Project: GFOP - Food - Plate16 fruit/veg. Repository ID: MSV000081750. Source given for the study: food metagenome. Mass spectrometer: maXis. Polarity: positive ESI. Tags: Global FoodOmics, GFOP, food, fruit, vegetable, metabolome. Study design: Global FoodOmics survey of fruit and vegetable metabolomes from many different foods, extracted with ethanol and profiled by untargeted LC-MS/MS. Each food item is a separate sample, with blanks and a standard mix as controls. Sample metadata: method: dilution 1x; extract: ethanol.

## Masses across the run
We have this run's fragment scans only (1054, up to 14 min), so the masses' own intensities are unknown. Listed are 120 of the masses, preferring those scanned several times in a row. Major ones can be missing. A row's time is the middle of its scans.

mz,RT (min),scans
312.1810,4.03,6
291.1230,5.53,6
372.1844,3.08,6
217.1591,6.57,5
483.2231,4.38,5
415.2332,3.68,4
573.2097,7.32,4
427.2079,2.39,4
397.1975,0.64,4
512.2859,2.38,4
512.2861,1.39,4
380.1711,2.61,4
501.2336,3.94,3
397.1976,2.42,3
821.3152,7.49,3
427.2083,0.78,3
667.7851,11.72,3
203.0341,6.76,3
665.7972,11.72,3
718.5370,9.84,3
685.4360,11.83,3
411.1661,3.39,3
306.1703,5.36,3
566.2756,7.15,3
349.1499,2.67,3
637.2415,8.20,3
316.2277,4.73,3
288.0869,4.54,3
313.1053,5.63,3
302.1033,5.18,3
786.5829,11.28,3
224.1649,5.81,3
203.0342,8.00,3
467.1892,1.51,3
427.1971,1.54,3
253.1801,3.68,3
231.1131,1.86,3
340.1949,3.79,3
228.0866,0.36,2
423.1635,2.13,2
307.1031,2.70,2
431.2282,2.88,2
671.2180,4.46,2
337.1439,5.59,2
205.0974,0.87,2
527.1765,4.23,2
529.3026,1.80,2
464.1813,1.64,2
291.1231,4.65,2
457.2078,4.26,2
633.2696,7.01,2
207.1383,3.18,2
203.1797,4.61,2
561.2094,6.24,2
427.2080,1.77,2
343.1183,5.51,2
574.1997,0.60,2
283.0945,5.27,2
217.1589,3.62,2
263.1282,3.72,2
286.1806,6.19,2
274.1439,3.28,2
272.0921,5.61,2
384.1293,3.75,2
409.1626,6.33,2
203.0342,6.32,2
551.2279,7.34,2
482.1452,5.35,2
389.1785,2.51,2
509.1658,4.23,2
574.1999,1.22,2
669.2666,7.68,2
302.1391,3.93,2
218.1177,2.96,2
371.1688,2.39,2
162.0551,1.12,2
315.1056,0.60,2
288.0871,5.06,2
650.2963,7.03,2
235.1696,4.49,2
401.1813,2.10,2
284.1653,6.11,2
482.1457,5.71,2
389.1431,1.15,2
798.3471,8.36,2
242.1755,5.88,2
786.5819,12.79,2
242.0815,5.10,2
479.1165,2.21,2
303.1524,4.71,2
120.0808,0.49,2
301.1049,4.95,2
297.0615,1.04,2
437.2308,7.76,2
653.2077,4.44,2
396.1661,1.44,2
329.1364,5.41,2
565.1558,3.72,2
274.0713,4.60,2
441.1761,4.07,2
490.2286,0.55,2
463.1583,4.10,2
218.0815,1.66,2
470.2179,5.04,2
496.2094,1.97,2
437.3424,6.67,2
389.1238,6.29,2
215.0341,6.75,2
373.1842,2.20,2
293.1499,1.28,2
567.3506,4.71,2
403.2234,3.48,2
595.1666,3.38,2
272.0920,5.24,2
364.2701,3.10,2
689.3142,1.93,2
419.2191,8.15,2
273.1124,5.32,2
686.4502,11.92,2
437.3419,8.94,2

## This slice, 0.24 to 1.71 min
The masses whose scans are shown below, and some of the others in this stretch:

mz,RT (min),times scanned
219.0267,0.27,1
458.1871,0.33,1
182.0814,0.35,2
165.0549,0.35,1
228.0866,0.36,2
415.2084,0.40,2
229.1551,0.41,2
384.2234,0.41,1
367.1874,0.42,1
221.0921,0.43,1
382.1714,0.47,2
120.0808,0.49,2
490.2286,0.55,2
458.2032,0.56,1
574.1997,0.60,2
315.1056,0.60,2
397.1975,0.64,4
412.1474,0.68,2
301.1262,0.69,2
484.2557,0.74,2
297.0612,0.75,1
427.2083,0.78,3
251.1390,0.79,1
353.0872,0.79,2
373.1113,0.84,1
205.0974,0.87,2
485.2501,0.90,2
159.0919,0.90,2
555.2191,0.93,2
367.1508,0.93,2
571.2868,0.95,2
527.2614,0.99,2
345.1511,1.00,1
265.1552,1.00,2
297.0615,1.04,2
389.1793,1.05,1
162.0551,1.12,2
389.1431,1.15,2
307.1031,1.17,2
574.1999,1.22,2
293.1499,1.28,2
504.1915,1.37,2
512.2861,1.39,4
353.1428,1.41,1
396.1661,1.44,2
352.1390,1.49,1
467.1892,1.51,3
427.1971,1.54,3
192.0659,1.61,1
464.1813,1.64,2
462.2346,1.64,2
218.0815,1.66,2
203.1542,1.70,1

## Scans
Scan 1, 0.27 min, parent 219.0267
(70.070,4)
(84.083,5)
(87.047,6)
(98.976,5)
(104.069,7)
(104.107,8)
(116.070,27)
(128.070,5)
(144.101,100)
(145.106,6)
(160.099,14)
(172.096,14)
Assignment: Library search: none. No confident formula.

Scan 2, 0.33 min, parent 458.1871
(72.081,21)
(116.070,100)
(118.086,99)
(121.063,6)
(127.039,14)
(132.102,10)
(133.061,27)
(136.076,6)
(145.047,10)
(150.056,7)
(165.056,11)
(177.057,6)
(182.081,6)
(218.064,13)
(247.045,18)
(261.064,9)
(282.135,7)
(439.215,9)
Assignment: Tentative composition C17H32NO13+. (p = 0.57).
Annotated peaks: 72.081 = C4H10N+; 116.070 = C5H10NO2+; 118.086 = C5H12NO2+; 127.039 = C6H7O3+; 132.102 = C6H14NO2+; 136.076 = C8H10NO+; 150.056 = C8H8NO2+; 182.081 = C9H12NO3+; 247.045 = C9H11O8+; 282.135 = C14H20NO5+

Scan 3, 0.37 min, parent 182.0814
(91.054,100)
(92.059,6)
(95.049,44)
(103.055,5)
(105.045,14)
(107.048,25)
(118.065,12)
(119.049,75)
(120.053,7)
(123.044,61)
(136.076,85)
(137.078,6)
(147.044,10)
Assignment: Neutral formula C9H11NO3 ([M+H]+); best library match Tyrosine, SMILES NC(Cc1ccc(O)cc1)C(=O)O.
Annotated peaks: 91.054 = C7H7+ benzyl/tropylium; 95.049 = C6H7O+ from *c1ccc(O)cc1; 103.055 = C8H7+; 107.048 = C7H7O+ hydroxybenzyl; 118.065 = C8H8N+; 119.049 = C8H7O+; 123.044 = C7H7O2+; 136.076 = C8H10NO+ tyrosine immonium; 147.044 = C9H7O2+

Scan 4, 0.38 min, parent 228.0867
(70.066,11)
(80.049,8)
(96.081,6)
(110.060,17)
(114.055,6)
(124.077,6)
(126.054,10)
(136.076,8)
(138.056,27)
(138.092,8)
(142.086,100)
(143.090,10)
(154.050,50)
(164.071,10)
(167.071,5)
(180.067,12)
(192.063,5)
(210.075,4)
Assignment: C10H14NO5+; most likely C10H13NO5 as [M+H]+. No structure assigned. (p = 0.94).
Annotated peaks: 70.066 = C4H8N+; 80.049 = C5H6N+; 96.081 = C6H10N+; 110.060 = C6H8NO+; 114.055 = C5H8NO2+; 126.054 = C6H8NO2+; 136.076 = C8H10NO+; 138.056 = C7H8NO2+; 138.092 = C8H12NO+; 142.086 = C7H12NO2+; 154.050 = C7H8NO3+; 164.071 = C9H10NO2+; 167.071 = C9H11O3+

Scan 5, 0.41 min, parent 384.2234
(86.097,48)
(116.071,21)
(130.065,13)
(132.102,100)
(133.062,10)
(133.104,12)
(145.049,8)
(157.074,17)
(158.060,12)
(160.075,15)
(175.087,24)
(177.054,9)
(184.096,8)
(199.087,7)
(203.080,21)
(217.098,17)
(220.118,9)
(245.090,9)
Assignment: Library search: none. No confident formula. By mass alone: 132.102 C6H14NO2+, 130.065 C9H8N+, 116.071 C5H10NO2+, 86.097 C5H12N+.

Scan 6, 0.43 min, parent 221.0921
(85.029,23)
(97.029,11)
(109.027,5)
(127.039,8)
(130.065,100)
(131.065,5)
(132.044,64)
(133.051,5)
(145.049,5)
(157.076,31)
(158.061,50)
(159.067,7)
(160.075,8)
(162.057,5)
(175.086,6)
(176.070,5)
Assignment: Tentatively Oxindolylalanine, NC(CC1C(=O)Nc2ccccc21)C(=O)O (C11H12N2O3, [M+H]+). (p = 0.53).
Candidates for C11H12N2O3 [M+H]+, with the chance of each: Oxindolylalanine, NC(CC1C(=O)Nc2ccccc21)C(=O)O, p=0.53; 2-amino-3-(3-hydroxyindol-3-yl)propanoic acid, NC(CC1(O)C=Nc2ccccc21)C(=O)O, p=0.03; NC1CC2(O)C(O)c3ccccc3N2C1=O (in silico), p=0.03; other, p=0.41
Annotated peaks: 85.029 = C4H5O2+; 97.029 = C5H5O2+; 127.039 = C6H7O3+; 130.065 = C9H8N+; 132.044 = C8H6NO+; 157.076 = C10H9N2+; 158.061 = C10H8NO+; 160.075 = C10H10NO+; 175.086 = C10H11N2O+; 176.070 = C10H10NO2+

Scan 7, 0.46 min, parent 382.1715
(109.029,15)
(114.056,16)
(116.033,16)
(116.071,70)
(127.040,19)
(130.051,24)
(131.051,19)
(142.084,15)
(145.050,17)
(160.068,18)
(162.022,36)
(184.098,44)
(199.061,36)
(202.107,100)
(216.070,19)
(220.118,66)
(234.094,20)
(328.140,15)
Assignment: C15H28NO10+; most likely C15H27NO10 as [M+H]+. No structure assigned. (p = 0.92).
Annotated peaks: 109.029 = C6H5O2+; 116.071 = C5H10NO2+; 127.040 = C6H7O3+; 130.051 = C5H8NO3+; 145.050 = C6H9O4+; 184.098 = C9H14NO3+; 199.061 = C9H11O5+; 202.107 = C9H16NO4+; 220.118 = C9H18NO5+; 328.140 = C15H22NO7+

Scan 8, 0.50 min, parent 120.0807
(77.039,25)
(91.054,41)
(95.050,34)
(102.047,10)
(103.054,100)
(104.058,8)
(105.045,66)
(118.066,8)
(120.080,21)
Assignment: The ion is C8H10N+. Possibly formed in the source. (p = 1.00).
Annotated peaks: 77.039 = C6H5+; 91.054 = C7H7+; 103.054 = C8H7+; 120.080 = C8H10N+ (precursor)

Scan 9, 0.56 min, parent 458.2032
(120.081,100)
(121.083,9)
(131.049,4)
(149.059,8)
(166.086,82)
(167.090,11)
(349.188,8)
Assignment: C21H32NO10+; most likely C21H31NO10 as [M+H]+. No structure assigned. (p = 0.86).
Annotated peaks: 120.081 = C8H10N+; 131.049 = C9H7O+; 149.059 = C9H9O2+; 166.086 = C9H12NO2+

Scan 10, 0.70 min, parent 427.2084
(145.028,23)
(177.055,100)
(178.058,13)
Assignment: C20H31N2O8+; most likely C20H30N2O8 as [M+H]+. No structure assigned. (p = 0.92).
Candidates for C20H30N2O8 [M+H]+, with the chance of each: COc1cc(C=CC(=O)NCCCCNCC(=O)C(O)C(O)C(O)CO)ccc1O (in silico), p=0.21; other, p=0.79
Annotated peaks: 145.028 = C9H5O2+; 177.055 = C10H9O3+

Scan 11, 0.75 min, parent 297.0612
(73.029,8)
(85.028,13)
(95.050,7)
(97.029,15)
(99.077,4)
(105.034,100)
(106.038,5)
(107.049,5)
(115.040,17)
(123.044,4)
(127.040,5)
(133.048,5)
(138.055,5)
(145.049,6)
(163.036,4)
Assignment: C13H13O8+; most likely C13H12O8 as [M+H]+. No structure assigned. A better scan would help confirm this. (p = 0.71).
Annotated peaks: 73.029 = C3H5O2+; 85.028 = C4H5O2+; 95.050 = C6H7O+; 97.029 = C5H5O2+; 105.034 = C7H5O+; 107.049 = C7H7O+; 115.040 = C5H7O3+; 123.044 = C7H7O2+; 145.049 = C6H9O4+

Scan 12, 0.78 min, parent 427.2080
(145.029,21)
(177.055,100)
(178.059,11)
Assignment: C20H31N2O8+; most likely C20H30N2O8 as [M+H]+. No structure assigned. (p = 0.94).
Candidates for C20H30N2O8 [M+H]+, with the chance of each: COc1cc(C=CC(=O)NCCCCNCC(=O)C(O)C(O)C(O)CO)ccc1O (in silico), p=0.21; other, p=0.79
Annotated peaks: 145.029 = C9H5O2+; 177.055 = C10H9O3+

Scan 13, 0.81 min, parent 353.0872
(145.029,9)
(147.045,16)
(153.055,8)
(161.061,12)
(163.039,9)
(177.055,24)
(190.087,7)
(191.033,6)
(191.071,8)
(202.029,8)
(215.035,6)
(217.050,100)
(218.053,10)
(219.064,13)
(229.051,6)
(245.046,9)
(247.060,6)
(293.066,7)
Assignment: C16H17O9+; most likely C16H16O9 as [M+H]+. No structure assigned. (p = 0.92).
Annotated peaks: 145.029 = C9H5O2+; 147.045 = C9H7O2+; 153.055 = C8H9O3+; 163.039 = C9H7O3+; 177.055 = C10H9O3+; 191.033 = C10H7O4+; 217.050 = C12H9O4+; 247.060 = C13H11O5+; 293.066 = C14H13O7+

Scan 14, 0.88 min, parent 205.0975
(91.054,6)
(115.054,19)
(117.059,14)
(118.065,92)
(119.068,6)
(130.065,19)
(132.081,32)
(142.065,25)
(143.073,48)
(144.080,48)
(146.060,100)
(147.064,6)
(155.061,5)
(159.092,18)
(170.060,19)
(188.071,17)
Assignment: Tryptophan, C11H12N2O2, [M+H]+, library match (level 2). SMILES NC(Cc1c[nH]c2ccccc12)C(=O)O.
Annotated peaks: 91.054 = C7H7+; 115.054 = C9H7+; 118.065 = C8H8N+ from *c1c[nH]c2ccccc12; 130.065 = C9H8N+ indolylmethyl (quinolinium); 132.081 = C9H10N+ from *Cc1c[nH]c2ccccc12; 142.065 = C10H8N+; 143.073 = C10H9N+•; 144.080 = C10H10N+; 146.060 = C9H8NO+; 159.092 = C10H11N2+ tryptophan immonium; 170.060 = C11H8NO+; 188.071 = C11H10NO2+

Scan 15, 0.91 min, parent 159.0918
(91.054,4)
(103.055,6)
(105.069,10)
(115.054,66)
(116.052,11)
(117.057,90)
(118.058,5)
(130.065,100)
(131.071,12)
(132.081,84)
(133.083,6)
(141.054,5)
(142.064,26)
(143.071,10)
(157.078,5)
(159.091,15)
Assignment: C10H11N2+; most likely C10H10N2 as [M+H]+. No structure assigned. (p = 0.94).
Candidates for C10H10N2 [M+H]+, with the chance of each: 1,2,3,4-tetrahydropyrrolo[2,3-b]indole, c1ccc2c3c([nH]c2c1)NCC3, p=0.39; 3-(aziridin-2-yl)-1H-indole, c1ccc2c(C3CN3)c[nH]c2c1, p=0.10; 2-(1H-indol-3-yl)ethanimine, N=CCc1c[nH]c2ccccc12, p=0.06; other, p=0.45
Annotated peaks: 91.054 = C7H7+; 103.055 = C8H7+; 115.054 = C9H7+; 117.057 = C8H7N+•; 130.065 = C9H8N+; 132.081 = C9H10N+; 142.064 = C10H8N+; 159.091 = C10H11N2+ (precursor)

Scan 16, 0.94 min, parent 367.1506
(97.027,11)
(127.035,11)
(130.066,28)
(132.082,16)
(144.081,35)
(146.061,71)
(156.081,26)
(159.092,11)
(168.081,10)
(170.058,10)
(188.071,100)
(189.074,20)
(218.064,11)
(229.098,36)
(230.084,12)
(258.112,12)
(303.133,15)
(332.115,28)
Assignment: Level 3: C17H22N2O7 | [M+H]+ | 1-beta-D-Glucopyranosyl-L-tryptophan or isomer | NC(Cc1cn(C2OC(CO)C(O)C(O)C2O)c2ccccc12)C(=O)O.
Annotated peaks: 130.066 = C9H8N+; 144.081 = C10H10N+; 146.061 = C9H8NO+; 156.081 = C11H10N+; 159.092 = C10H11N2+; 168.081 = C12H10N+; 188.071 = C11H10NO2+; 229.098 = C13H13N2O2+; 230.084 = C16H10N2+•; 258.112 = C15H16NO3+; 303.133 = C16H19N2O4+

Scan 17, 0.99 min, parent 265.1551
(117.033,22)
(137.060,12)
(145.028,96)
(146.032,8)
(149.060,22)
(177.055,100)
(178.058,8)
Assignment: Level 2: Feruloylputrescine | C14H20N2O3 | [M+H]+ | COc1cc(C=CC(=O)NCCCCN)ccc1O.
Annotated peaks: 117.033 = C8H5O+; 145.028 = C9H5O2+; 149.060 = C9H9O2+ from *C=Cc1ccc(O)c(OC)c1; 177.055 = C10H9O3+ feruloyl acylium

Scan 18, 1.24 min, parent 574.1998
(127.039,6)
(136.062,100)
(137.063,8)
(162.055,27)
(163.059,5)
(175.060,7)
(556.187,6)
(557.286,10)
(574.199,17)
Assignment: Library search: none. No confident formula. By mass alone: 136.062 C5H6N5+, 127.039 C6H7O3+.

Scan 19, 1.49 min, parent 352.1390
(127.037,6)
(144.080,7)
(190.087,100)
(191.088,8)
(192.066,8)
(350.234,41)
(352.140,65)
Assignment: C17H22NO7+; most likely C17H21NO7 as [M+H]+. No structure assigned. A better scan would help confirm this. (p = 0.89).
Candidates for C17H21NO7 [M+H]+, with the chance of each: Cn1c(=O)cc(COC2OC(CO)C(O)C(O)C2O)c2ccccc21 (in silico), p=0.07; Cn1c(COC2OC(CO)C(O)C(O)C2O)cc(=O)c2ccccc21 (in silico), p=0.06; other, p=0.87
Annotated peaks: 144.080 = C10H10N+; 190.087 = C11H12NO2+; 192.066 = C10H10NO3+; 352.140 = C17H22NO7+ (precursor)

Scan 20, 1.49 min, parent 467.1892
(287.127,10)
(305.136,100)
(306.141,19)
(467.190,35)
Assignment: C21H32NaO10+; most likely C21H32O10 as [M+Na]+. No structure assigned. (p = 0.98).
Annotated peaks: 305.136 = C15H22NaO5+; 467.190 = C21H32NaO10+ (precursor)

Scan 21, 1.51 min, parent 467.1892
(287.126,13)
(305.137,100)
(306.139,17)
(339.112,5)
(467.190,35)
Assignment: C21H32NaO10+; most likely C21H32O10 as [M+Na]+. No structure assigned. (p = 0.98).
Annotated peaks: 287.126 = C15H20NaO4+; 305.137 = C15H22NaO5+; 467.190 = C21H32NaO10+ (precursor)

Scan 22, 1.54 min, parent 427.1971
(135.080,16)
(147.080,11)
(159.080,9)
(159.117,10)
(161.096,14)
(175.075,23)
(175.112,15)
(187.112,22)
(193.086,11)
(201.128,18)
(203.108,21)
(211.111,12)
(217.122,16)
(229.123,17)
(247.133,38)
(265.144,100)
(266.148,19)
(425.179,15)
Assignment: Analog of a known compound (CC(C=CC1(O)C2(C)COC1(C)CC(OC1OC(CO)C(O)C(O)C1O)C2)=CC(=O)O); mass difference -18.0106, -H2O. 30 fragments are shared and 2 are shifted. Ion formula C21H31O9+. The scaffold is a hypothesis.
Annotated peaks: 135.080 = C9H11O+; 147.080 = C10H11O+; 159.080 = C11H11O+; 159.117 = C12H15+; 161.096 = C11H13O+; 175.075 = C11H11O2+; 187.112 = C13H15O+; 193.086 = C11H13O3+; 201.128 = C14H17O+; 211.111 = C15H15O+; 217.122 = C14H17O2+; 247.133 = C15H19O3+; 265.144 = C15H21O4+

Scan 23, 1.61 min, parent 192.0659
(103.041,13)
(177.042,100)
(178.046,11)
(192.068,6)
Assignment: Tentative composition C10H10NO3+. This spectrum alone may not be enough to confirm it. (p = 0.81).
Annotated peaks: 103.041 = C7H5N+•; 177.042 = C9H7NO3+•

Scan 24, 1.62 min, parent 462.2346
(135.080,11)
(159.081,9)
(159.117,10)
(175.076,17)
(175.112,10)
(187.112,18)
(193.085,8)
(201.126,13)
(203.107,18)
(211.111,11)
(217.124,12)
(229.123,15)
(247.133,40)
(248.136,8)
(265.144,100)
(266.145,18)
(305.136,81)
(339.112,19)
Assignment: C21H36NO10+; most likely C21H32O10 as [M+NH4]+. No structure assigned. (p = 0.95).
Candidates for C21H32O10 [M+NH4]+, with the chance of each: dihydrophaseic acid 4-O-glucoside, CC(C=CC1(O)C2(C)COC1(C)CC(OC1OC(CO)C(O)C(O)C1O)C2)=CC(=O)O, p=0.19; other, p=0.81
Annotated peaks: 135.080 = C9H11O+; 159.081 = C11H11O+; 159.117 = C12H15+; 175.076 = C11H11O2+; 175.112 = C12H15O+; 187.112 = C13H15O+; 193.085 = C11H13O3+; 203.107 = C13H15O2+; 211.111 = C15H15O+; 229.123 = C15H17O2+; 247.133 = C15H19O3+; 265.144 = C15H21O4+

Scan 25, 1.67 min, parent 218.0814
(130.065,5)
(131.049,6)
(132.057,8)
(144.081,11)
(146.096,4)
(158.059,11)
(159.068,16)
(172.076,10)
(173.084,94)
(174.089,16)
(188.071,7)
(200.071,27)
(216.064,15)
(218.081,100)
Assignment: Tentatively 2-(1-methyl-4-oxoquinolin-2-yl)acetic acid, Cn1c(CC(=O)O)cc(=O)c2ccccc21 (C12H11NO3, [M+H]+). (p = 0.54). Class: Quinolines and derivatives.
Candidates for C12H11NO3 [M+H]+, with the chance of each: 2-(1-methyl-4-oxoquinolin-2-yl)acetic acid, Cn1c(CC(=O)O)cc(=O)c2ccccc21, p=0.54; 2-(1-methyl-2-oxoquinolin-4-yl)acetic acid, Cn1c(=O)cc(CC(=O)O)c2ccccc21, p=0.06; other, p=0.40
Annotated peaks: 130.065 = C9H8N+; 131.049 = C9H7O+; 144.081 = C10H10N+; 146.096 = C10H12N+; 158.059 = C10H8NO+; 159.068 = C10H9NO+•; 172.076 = C11H10NO+; 173.084 = C11H11NO+•; 188.071 = C11H10NO2+; 200.071 = C12H10NO2+; 218.081 = C12H12NO3+ (precursor)

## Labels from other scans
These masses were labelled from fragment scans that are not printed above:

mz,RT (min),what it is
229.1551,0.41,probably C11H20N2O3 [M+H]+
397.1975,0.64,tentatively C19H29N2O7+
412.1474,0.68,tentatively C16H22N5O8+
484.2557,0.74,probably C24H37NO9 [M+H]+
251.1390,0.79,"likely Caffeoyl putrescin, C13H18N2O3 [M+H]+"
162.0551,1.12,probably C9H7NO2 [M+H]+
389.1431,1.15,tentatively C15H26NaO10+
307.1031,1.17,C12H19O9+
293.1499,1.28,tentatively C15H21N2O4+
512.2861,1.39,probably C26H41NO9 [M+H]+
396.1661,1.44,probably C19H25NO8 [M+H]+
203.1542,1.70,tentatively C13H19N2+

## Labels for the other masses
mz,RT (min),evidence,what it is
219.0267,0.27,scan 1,unknown
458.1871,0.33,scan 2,tentatively C17H32NO13+
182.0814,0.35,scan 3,"putatively Tyrosine, C9H11NO3 [M+H]+"
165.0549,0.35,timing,probably [M+H-NH3]+ of the molecule that gives 182.0814 (putatively Tyrosine)
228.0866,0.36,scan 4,probably C10H13NO5 [M+H]+
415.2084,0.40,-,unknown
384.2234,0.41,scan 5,unknown
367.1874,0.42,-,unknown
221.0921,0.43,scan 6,"tentatively Oxindolylalanine, C11H12N2O3 [M+H]+"
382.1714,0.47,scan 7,probably C15H27NO10 [M+H]+
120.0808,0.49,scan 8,C8H10N+
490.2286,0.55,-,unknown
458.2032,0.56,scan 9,probably C21H31NO10 [M+H]+
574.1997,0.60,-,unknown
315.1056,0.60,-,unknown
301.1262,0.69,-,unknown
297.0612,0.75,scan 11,probably C13H12O8 [M+H]+
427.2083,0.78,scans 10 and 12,probably C20H30N2O8 [M+H]+
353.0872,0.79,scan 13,probably C16H16O9 [M+H]+
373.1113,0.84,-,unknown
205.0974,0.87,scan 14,"putatively Tryptophan, C11H12N2O2 [M+H]+"
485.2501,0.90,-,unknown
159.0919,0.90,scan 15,probably C10H10N2 [M+H]+
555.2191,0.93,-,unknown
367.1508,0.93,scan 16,"tentatively 1-beta-D-Glucopyranosyl-L-tryptophan or an isomer, C17H22N2O7 [M+H]+"
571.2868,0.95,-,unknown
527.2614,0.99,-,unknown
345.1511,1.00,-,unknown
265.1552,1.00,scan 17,"putatively Feruloylputrescine, C14H20N2O3 [M+H]+"
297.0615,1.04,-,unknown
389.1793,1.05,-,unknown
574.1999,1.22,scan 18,unknown
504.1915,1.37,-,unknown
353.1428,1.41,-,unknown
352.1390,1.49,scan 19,probably C17H21NO7 [M+H]+
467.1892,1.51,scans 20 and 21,probably C21H32O10 [M+Na]+
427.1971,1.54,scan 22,C21H31O9+
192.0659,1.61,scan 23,tentatively C10H10NO3+
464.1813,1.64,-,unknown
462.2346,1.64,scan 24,probably C21H32O10 [M+NH4]+
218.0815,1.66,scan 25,"tentatively 2-(1-methyl-4-oxoquinolin-2-yl)acetic acid, C12H11NO3 [M+H]+"

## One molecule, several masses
- At 0.35 min, 2 masses probably come from one molecule, putatively Tyrosine (C9H11NO3): 182.0814 [M+H]+ and 165.0549 [M+H-NH3]+.